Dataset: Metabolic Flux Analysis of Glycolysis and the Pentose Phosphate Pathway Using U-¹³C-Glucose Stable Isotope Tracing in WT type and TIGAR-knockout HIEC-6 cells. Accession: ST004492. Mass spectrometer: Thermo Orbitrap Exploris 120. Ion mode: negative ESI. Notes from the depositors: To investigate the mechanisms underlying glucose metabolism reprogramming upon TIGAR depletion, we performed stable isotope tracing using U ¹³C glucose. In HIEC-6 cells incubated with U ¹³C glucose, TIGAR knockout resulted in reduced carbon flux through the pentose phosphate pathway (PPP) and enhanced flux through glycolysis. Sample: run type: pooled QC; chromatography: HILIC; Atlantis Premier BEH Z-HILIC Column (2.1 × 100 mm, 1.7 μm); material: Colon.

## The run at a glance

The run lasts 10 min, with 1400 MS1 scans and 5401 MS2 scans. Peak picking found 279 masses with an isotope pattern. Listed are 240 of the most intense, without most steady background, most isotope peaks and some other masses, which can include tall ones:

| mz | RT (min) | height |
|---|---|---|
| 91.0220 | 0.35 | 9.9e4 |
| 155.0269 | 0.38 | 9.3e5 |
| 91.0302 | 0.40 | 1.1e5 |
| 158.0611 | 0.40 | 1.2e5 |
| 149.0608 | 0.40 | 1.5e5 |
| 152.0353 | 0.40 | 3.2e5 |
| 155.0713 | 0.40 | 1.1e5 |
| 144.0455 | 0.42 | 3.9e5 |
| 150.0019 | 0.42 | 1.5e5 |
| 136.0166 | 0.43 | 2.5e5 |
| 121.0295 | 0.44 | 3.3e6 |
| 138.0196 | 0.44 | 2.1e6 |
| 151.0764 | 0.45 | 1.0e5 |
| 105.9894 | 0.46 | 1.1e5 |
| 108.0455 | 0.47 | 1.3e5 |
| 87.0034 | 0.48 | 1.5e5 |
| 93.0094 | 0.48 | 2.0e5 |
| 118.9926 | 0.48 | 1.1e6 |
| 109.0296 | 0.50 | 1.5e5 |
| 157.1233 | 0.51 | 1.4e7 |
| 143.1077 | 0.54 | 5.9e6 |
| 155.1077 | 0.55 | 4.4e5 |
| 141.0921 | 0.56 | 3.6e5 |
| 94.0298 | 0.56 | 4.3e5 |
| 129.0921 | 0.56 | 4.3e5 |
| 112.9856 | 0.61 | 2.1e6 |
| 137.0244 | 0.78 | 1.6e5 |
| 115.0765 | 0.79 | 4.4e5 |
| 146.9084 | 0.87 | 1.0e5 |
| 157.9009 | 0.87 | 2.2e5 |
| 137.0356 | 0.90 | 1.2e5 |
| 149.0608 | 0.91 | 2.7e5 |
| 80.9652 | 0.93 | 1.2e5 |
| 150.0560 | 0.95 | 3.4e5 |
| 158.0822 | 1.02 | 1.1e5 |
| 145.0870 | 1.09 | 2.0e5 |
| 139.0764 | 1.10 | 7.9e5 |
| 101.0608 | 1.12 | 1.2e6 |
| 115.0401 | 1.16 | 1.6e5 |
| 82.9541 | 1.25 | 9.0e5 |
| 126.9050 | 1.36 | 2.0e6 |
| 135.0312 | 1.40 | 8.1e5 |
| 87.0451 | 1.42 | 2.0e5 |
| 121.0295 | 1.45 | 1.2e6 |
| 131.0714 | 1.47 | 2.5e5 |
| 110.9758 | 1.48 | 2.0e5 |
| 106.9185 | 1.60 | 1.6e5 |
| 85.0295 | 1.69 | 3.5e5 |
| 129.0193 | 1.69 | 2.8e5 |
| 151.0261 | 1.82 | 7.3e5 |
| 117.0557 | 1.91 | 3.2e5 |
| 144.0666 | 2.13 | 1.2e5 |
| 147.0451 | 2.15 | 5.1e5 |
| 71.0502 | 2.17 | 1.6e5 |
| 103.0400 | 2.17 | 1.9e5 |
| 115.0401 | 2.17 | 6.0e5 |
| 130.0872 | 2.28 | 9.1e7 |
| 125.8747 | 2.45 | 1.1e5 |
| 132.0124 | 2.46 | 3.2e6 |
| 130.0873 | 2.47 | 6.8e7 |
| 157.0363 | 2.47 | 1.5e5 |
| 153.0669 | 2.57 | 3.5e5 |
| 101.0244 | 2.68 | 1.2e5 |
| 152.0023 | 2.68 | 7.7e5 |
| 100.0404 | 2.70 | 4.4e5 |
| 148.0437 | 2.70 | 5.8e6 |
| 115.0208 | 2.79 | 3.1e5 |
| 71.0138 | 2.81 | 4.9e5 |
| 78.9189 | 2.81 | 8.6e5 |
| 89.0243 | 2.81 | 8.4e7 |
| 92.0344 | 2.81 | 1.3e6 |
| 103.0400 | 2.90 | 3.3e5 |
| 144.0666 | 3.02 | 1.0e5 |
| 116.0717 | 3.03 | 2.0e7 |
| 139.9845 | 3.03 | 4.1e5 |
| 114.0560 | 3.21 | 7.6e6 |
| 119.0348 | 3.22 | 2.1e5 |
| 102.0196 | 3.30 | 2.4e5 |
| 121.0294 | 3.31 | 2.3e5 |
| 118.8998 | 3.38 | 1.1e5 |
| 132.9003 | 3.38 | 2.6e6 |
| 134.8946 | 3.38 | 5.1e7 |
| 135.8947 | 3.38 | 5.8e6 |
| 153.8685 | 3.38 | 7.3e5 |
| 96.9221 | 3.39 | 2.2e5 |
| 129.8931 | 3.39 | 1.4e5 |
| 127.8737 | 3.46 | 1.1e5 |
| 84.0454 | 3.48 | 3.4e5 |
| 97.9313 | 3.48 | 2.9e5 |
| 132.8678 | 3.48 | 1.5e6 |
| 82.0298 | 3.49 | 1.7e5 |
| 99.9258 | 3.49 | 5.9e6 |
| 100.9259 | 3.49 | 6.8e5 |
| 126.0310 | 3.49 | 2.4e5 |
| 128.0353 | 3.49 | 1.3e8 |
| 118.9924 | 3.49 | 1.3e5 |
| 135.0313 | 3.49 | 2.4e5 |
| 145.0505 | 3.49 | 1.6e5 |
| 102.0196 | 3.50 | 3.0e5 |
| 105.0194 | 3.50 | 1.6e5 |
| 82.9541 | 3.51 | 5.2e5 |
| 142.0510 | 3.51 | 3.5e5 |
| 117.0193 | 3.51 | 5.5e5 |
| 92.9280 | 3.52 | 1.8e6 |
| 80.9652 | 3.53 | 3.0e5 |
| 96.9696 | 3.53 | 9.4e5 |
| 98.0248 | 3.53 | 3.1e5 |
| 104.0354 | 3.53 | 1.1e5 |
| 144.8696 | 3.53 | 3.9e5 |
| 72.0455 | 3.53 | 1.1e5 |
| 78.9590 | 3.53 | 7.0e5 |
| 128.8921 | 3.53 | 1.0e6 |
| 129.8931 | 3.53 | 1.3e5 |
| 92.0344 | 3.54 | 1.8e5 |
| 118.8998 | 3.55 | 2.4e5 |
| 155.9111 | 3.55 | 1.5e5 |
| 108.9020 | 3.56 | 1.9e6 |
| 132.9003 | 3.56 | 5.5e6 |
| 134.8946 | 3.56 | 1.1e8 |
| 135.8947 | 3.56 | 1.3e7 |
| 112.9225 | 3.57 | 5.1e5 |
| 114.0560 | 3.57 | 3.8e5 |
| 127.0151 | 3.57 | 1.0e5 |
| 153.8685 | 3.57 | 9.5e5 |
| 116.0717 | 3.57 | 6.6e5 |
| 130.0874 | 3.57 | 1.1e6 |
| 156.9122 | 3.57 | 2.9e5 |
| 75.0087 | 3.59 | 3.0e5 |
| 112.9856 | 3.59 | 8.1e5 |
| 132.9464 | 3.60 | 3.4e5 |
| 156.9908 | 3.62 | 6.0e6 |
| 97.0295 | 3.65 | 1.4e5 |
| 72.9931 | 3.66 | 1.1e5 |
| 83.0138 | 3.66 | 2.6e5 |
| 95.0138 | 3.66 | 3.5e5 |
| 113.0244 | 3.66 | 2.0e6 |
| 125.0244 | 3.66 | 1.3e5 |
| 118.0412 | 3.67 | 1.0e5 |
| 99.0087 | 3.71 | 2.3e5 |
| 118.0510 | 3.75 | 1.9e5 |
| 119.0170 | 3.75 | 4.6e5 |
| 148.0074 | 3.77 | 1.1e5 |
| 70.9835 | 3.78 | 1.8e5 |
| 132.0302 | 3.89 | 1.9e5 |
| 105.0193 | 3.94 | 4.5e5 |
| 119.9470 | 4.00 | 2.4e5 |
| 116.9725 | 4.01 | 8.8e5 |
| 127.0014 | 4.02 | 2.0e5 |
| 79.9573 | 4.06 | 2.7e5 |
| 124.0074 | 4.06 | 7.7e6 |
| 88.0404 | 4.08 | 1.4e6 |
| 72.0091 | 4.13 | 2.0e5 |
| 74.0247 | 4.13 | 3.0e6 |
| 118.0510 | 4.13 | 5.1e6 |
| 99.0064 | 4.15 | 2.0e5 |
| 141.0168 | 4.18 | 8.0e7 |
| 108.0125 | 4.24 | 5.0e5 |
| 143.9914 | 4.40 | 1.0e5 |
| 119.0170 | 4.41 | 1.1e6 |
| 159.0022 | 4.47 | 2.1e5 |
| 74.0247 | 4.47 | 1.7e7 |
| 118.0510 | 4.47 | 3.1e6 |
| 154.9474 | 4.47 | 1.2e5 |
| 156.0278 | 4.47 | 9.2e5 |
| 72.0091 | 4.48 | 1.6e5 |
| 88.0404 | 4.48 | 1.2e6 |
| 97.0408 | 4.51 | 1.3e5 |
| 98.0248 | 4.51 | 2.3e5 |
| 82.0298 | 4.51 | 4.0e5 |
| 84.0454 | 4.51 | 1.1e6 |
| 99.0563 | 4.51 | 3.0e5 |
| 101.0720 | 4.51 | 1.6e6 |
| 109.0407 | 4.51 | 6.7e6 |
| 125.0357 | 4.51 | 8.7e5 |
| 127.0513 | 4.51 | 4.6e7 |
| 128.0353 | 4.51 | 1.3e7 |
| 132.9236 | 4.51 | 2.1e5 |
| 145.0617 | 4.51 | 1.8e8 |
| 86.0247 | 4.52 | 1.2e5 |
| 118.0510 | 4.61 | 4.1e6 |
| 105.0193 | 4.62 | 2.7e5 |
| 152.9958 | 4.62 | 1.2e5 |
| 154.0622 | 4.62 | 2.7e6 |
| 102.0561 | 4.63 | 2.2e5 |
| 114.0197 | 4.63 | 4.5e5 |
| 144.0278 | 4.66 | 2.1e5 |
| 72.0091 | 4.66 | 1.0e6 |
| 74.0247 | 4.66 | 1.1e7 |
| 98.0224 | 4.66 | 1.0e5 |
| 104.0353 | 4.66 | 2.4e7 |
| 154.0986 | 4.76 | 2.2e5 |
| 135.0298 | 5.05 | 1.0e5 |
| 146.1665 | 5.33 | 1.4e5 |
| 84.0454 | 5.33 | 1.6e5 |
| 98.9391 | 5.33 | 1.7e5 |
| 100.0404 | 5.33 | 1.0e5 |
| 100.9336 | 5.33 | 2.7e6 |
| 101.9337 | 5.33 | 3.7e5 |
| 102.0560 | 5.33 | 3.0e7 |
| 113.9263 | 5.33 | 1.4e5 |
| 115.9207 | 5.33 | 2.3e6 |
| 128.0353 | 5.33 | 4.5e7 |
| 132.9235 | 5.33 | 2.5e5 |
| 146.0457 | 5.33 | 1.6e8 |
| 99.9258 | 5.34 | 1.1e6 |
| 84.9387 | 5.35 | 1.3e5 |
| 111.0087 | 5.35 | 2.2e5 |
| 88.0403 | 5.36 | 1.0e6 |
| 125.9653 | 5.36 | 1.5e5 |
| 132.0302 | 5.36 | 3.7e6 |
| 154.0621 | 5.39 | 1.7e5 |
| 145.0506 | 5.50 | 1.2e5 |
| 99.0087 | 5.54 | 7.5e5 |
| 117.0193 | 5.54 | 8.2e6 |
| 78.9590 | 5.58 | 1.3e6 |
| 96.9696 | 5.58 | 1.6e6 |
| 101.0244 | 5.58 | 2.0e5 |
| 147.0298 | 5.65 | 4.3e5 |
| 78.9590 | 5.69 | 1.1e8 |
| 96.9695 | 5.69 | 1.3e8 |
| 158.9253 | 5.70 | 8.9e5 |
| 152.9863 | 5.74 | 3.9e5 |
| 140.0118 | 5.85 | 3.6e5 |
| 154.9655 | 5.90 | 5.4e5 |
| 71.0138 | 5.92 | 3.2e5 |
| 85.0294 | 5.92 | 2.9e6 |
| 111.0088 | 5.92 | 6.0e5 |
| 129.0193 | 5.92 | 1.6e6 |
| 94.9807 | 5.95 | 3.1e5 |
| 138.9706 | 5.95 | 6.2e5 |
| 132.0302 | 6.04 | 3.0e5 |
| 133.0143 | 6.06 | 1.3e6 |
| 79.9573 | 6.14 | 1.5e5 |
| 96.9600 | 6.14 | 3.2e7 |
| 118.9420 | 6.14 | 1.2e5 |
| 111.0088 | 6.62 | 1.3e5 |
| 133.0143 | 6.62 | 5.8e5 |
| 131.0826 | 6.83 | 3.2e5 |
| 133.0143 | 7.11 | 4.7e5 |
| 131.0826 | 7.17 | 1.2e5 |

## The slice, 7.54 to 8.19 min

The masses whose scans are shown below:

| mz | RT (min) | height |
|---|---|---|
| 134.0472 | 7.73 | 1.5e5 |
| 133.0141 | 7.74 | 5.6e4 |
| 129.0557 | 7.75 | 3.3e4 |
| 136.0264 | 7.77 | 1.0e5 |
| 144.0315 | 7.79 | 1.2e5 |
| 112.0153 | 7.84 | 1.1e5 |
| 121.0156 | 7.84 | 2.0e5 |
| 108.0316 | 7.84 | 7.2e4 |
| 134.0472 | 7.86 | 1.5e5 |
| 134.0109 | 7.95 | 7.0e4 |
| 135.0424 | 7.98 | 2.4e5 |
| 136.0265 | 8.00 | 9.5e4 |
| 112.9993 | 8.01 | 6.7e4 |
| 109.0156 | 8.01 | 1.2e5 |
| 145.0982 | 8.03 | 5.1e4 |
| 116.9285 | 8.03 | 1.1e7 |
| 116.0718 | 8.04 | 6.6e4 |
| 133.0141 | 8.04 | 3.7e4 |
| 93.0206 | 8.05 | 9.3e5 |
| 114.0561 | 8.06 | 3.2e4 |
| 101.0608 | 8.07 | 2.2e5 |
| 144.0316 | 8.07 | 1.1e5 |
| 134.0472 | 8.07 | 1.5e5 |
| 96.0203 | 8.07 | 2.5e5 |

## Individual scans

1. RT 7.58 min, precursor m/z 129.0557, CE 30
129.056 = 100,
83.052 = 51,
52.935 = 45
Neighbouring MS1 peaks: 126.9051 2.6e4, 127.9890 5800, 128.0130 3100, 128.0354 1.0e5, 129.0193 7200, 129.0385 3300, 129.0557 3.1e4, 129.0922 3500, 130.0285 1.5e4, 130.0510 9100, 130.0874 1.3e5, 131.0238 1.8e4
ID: Ion formula C6H9O3-; adduct and structure open. This scan alone may not settle the call.

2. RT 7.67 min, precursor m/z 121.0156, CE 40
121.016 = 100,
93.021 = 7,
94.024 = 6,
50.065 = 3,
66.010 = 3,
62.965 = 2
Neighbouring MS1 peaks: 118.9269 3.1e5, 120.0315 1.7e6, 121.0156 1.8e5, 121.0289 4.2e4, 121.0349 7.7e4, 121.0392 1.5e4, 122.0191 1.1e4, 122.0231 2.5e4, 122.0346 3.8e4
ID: Ion formula probably C4HN4O-. This scan alone may not settle the call.

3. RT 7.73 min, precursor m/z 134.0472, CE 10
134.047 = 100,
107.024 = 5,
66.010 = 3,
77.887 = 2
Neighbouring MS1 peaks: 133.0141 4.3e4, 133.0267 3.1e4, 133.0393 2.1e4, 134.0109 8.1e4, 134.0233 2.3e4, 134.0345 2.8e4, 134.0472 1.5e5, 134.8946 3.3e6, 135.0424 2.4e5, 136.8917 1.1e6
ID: Ion formula C5H4N5-; adduct and structure open.

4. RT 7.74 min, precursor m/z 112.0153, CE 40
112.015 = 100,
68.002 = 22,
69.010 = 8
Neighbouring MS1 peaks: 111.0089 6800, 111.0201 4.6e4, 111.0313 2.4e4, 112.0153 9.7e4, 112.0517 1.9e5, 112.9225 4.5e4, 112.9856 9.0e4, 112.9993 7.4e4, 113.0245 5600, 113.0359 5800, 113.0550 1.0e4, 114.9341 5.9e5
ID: Likely formula C3H3N3O2 ([M-H]-, ion C3H2N3O2-).
Annotated peaks: m/z 112.015 C3H2N3O2- precursor; m/z 69.010 C2HN2O- loss of HNCO; m/z 68.002 C2N2O-•

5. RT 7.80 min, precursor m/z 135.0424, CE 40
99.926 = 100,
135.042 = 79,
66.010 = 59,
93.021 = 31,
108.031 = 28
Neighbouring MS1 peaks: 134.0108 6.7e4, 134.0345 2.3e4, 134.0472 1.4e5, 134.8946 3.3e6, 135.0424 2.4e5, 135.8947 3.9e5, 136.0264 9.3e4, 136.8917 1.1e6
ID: Likely formula C4H4N6 ([M-H]-, ion C4H3N6-). The spectrum may be mixed.
Ranked candidates for C4H4N6 [M-H]-: [1,2,4]triazolo[1,5-a][1,3,5]triazin-7-amine, Nc1ncnc2ncnn12 (0.05); 4,6-diamino-1,3,5-triazine-2-carbonitrile, N#Cc1nc(N)nc(N)n1 (0.05); N=c1nc2nc[nH]nc-2[nH]1 (in silico) (0.03); other (0.87)

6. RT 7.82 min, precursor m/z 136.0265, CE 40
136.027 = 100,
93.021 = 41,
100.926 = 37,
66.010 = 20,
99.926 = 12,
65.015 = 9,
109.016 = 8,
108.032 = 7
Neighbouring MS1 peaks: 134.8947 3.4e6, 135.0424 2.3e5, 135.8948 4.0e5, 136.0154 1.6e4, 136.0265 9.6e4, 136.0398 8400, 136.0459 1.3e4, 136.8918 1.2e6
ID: Likely formula C4H3N5O ([M-H]-, ion C4H2N5O-).
Annotated peaks: m/z 136.027 C4H2N5O- precursor; m/z 65.015 C3HN2- loss of CHN3O

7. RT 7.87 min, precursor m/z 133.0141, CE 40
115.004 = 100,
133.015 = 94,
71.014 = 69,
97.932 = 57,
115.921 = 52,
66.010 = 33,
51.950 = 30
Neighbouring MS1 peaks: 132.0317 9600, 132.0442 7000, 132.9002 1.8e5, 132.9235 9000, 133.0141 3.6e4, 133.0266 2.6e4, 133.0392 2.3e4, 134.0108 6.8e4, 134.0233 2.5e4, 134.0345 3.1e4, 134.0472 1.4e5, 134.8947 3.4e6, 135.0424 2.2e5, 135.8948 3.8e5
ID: Ion formula C4H5O5-; adduct and structure open. The spectrum may be mixed.

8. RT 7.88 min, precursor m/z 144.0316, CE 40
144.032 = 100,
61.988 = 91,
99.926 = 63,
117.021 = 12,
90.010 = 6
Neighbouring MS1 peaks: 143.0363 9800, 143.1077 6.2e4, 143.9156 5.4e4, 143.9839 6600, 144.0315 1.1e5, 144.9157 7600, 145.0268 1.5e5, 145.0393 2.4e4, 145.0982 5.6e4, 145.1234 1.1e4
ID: Ion formula probably C6H2N5-. Some main peaks are unassigned, so the spectrum may be mixed.

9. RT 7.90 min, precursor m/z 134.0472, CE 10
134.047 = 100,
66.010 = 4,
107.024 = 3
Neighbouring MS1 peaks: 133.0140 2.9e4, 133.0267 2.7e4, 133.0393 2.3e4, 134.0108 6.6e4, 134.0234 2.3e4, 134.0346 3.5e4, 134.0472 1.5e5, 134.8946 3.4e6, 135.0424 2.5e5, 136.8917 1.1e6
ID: Ion formula C5H4N5-; adduct and structure open.

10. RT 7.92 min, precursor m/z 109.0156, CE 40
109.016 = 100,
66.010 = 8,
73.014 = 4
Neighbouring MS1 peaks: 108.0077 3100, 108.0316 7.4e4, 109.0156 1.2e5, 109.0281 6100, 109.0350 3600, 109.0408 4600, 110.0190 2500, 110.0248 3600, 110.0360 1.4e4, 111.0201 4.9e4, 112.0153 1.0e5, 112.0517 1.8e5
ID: Likely formula C3H2N4O ([M-H]-, ion C3HN4O-). This scan alone may not settle the call.

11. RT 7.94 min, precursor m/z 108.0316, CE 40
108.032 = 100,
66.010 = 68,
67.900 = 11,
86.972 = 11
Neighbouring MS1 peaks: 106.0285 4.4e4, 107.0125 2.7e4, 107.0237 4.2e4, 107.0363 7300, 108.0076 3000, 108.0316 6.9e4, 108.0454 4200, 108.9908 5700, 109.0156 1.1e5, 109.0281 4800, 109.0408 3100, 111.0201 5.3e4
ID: Likely formula C3H3N5 ([M-H]-, ion C3H2N5-).

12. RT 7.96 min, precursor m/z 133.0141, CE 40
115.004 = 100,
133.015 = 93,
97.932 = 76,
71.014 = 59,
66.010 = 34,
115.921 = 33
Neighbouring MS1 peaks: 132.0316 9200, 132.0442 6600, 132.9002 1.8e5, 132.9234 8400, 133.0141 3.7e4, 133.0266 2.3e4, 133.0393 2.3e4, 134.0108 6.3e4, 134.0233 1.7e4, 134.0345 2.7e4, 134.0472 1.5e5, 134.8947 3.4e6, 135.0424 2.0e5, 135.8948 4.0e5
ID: Ion formula C4H5O5-; adduct and structure open.
Annotated peaks: m/z 133.015 C4H5O5- precursor; m/z 115.004 C4H3O4- loss of H2O; m/z 71.014 C3H3O2- loss of CH2O3

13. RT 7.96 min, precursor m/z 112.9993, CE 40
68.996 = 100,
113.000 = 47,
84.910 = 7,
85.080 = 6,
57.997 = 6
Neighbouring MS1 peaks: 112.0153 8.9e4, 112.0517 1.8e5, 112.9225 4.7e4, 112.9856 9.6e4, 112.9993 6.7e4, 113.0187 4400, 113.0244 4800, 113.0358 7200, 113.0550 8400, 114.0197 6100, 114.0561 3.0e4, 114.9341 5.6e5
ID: Likely formula C3H2N2O3 ([M-H]-, ion C3HN2O3-). Some main peaks are unassigned, so the spectrum may be mixed. The spectrum may be mixed.

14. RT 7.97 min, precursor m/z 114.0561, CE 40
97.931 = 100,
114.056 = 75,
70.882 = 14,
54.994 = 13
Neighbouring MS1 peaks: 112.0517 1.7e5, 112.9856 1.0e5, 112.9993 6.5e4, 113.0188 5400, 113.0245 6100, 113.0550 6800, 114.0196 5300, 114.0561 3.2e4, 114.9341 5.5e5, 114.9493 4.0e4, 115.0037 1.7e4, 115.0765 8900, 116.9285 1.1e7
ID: Ion formula probably C5H8NO2-. Some main peaks are unassigned, so the spectrum may be mixed.

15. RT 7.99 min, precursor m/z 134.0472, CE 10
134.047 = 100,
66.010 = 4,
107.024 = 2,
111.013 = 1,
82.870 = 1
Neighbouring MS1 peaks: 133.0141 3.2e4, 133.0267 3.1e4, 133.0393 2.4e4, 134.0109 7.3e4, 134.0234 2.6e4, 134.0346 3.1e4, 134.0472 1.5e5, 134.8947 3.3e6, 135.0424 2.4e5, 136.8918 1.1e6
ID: Ion formula C5H4N5-; adduct and structure open.

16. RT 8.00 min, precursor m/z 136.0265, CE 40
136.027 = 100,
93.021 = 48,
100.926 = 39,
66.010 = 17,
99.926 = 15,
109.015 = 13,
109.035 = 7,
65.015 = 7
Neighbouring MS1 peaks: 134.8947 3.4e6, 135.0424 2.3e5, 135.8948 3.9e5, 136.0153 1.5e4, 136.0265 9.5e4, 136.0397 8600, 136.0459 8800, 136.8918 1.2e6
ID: Likely formula C4H3N5O ([M-H]-, ion C4H2N5O-).
Annotated peaks: m/z 136.027 C4H2N5O- precursor; m/z 65.015 C3HN2- loss of CHN3O

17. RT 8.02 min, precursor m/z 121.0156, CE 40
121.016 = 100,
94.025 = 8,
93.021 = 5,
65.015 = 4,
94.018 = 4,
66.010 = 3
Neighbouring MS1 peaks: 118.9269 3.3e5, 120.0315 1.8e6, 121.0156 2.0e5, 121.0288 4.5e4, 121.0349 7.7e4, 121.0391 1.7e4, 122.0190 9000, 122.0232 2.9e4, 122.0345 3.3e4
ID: Ion formula probably C4HN4O-.
Annotated peaks: m/z 121.016 C4HN4O- precursor; m/z 65.015 C3HN2- loss of CN2O
Ranked candidates for C4H2N4O [M-H]-: O=C1N=Nc2nc[nH]c21 (in silico) (0.06); OC1=NN=C2C=NN=C12 (in silico) (0.04); other (0.90)

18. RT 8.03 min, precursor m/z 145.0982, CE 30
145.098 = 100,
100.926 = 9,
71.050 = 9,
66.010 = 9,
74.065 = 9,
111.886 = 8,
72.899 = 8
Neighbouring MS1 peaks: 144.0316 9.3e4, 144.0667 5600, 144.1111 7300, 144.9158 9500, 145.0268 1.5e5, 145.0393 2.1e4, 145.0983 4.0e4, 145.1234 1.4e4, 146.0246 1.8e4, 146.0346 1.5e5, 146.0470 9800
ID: Ion formula probably C6H13N2O2-. The spectrum may be mixed.

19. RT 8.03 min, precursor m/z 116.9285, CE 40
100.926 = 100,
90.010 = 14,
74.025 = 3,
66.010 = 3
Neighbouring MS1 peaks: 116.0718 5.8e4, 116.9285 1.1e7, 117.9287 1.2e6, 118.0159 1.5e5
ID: Likely inorganic or metal-containing ion. This scan alone may not settle the call.

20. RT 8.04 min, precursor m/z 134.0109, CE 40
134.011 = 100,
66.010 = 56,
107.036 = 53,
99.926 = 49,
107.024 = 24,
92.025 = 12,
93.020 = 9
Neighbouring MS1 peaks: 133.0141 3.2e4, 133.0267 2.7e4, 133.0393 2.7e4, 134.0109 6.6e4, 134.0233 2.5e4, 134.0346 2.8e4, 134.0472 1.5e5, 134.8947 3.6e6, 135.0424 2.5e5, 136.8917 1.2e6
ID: No formula scored well. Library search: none. The spectrum may be mixed.

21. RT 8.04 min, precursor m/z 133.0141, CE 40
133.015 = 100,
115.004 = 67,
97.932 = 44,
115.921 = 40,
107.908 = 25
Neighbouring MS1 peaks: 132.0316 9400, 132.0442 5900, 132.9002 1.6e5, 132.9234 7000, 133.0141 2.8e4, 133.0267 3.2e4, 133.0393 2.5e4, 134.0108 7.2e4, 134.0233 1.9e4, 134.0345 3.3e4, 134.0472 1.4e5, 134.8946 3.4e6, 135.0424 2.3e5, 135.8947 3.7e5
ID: Ion formula C4H5O5-; adduct and structure open. The spectrum may be mixed.

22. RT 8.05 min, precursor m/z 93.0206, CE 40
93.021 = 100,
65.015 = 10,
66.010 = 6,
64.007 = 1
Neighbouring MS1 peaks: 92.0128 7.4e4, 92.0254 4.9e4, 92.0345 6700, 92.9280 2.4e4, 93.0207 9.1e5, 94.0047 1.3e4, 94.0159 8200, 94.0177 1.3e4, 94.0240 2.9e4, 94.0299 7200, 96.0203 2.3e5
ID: Likely formula C3H2N4 ([M-H]-, ion C3HN4-).

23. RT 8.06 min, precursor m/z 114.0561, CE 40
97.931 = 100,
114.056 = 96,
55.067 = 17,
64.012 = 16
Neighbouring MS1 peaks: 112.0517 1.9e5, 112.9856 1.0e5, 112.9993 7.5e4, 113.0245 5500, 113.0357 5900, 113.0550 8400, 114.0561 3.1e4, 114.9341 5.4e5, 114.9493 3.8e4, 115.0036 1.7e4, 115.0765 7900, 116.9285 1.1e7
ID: Ion formula probably C5H8NO2-. Some main peaks are unassigned, so the spectrum may be mixed.

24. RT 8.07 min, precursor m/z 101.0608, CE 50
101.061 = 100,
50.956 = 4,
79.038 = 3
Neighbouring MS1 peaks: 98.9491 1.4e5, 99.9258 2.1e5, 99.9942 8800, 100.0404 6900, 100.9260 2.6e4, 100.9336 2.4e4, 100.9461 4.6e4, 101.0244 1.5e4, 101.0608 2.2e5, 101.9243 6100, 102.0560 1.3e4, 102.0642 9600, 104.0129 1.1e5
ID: Ion formula C5H9O2-; adduct and structure open. This scan alone may not settle the call.

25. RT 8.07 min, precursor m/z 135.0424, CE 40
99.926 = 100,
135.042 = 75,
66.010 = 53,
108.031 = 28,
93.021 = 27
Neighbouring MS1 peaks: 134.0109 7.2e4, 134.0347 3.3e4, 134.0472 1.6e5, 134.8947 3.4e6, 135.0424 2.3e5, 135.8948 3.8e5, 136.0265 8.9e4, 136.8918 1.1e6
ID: Likely formula C4H4N6 ([M-H]-, ion C4H3N6-). The spectrum may be mixed.
Ranked candidates for C4H4N6 [M-H]-: [1,2,4]triazolo[1,5-a][1,3,5]triazin-7-amine, Nc1ncnc2ncnn12 (0.05); 4,6-diamino-1,3,5-triazine-2-carbonitrile, N#Cc1nc(N)nc(N)n1 (0.05); N=c1nc2nc[nH]nc-2[nH]1 (in silico) (0.03); other (0.87)

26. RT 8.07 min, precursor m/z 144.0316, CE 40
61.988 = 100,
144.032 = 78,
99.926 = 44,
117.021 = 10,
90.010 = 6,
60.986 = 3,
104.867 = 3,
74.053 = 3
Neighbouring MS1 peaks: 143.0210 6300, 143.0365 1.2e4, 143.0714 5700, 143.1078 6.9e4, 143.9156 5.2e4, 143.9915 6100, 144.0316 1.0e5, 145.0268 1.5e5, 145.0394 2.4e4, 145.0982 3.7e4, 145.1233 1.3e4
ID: Ion formula probably C6H2N5-. Some main peaks are unassigned, so the spectrum may be mixed.

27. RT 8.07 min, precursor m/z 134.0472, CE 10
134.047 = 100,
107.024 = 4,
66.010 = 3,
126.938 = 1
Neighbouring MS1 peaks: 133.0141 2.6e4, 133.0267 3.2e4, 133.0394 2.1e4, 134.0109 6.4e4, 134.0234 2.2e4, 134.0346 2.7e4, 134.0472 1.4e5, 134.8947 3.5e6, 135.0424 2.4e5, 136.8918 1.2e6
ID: Ion formula C5H4N5-; adduct and structure open.

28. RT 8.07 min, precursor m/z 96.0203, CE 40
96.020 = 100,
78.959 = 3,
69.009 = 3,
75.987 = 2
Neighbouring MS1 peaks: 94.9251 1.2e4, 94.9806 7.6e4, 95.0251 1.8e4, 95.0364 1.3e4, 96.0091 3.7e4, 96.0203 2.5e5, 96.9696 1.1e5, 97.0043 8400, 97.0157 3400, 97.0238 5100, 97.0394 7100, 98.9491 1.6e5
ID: Ion formula probably C3H2N3O-.

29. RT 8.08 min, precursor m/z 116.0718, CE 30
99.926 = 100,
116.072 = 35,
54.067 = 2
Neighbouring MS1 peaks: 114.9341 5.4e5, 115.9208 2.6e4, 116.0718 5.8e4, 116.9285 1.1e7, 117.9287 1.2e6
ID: Ion formula C5H10NO2-; adduct and structure open. This scan alone may not settle the call. Some main peaks are unassigned, so the spectrum may be mixed.

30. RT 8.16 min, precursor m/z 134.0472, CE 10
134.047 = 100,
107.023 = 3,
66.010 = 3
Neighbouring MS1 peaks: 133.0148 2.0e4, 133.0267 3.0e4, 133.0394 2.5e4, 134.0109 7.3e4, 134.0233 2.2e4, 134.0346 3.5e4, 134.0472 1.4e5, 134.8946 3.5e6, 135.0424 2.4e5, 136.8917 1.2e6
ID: Ion formula C5H4N5-; adduct and structure open.

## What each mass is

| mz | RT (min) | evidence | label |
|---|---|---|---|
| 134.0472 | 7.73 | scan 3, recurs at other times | C5H4N5- (perhaps background, or a peak's tail) |
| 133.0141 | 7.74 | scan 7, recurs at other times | probably C4H5O5- (the spectrum may be mixed) (perhaps background, or a peak's tail) |
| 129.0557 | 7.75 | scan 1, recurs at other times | probably C6H9O3- (perhaps background, or a peak's tail) |
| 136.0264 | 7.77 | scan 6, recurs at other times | probably C4H3N5O [M-H]- (perhaps background, or a peak's tail) |
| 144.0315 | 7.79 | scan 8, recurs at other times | tentatively C6H2N5- (the spectrum may be mixed) (perhaps background, or a peak's tail) |
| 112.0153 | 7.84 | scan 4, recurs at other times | probably C3H3N3O2 [M-H]- (perhaps background, or a peak's tail) |
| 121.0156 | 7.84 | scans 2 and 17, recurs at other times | tentatively C4HN4O- (perhaps background, or a peak's tail) |
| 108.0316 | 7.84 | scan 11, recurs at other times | probably C3H3N5 [M-H]- (perhaps background, or a peak's tail) |
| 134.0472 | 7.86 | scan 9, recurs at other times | C5H4N5- (perhaps background, or a peak's tail) |
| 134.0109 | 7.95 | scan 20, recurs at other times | no label (perhaps background, or a peak's tail) |
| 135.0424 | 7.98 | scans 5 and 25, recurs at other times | probably C4H4N6 [M-H]- (the spectrum may be mixed) (perhaps background, or a peak's tail) |
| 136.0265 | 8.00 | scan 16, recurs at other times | probably C4H3N5O [M-H]- (perhaps background, or a peak's tail) |
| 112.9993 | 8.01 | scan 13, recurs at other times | probably C3H2N2O3 [M-H]- (the spectrum may be mixed) (perhaps background, or a peak's tail) |
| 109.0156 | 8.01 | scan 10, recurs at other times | probably C3H2N4O [M-H]- (perhaps background, or a peak's tail) |
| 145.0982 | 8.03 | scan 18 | tentatively C6H13N2O2- (the spectrum may be mixed) |
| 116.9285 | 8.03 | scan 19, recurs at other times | probably an inorganic or metal-containing ion (perhaps background, or a peak's tail) |
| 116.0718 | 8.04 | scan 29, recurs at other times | probably C5H10NO2- (the spectrum may be mixed) (perhaps background, or a peak's tail) |
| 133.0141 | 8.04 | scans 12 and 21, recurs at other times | C4H5O5- (perhaps background, or a peak's tail) |
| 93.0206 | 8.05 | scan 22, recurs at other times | probably C3H2N4 [M-H]- (perhaps background, or a peak's tail) |
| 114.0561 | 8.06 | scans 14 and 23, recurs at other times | tentatively C5H8NO2- (the spectrum may be mixed) (perhaps background, or a peak's tail) |
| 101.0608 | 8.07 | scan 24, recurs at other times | probably C5H9O2- (perhaps background, or a peak's tail) |
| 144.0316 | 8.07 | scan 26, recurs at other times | tentatively C6H2N5- (the spectrum may be mixed) (perhaps background, or a peak's tail) |
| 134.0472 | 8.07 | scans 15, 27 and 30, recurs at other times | C5H4N5- (perhaps background, or a peak's tail) |
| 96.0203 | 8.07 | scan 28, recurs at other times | tentatively C3H2N3O- (perhaps background, or a peak's tail) |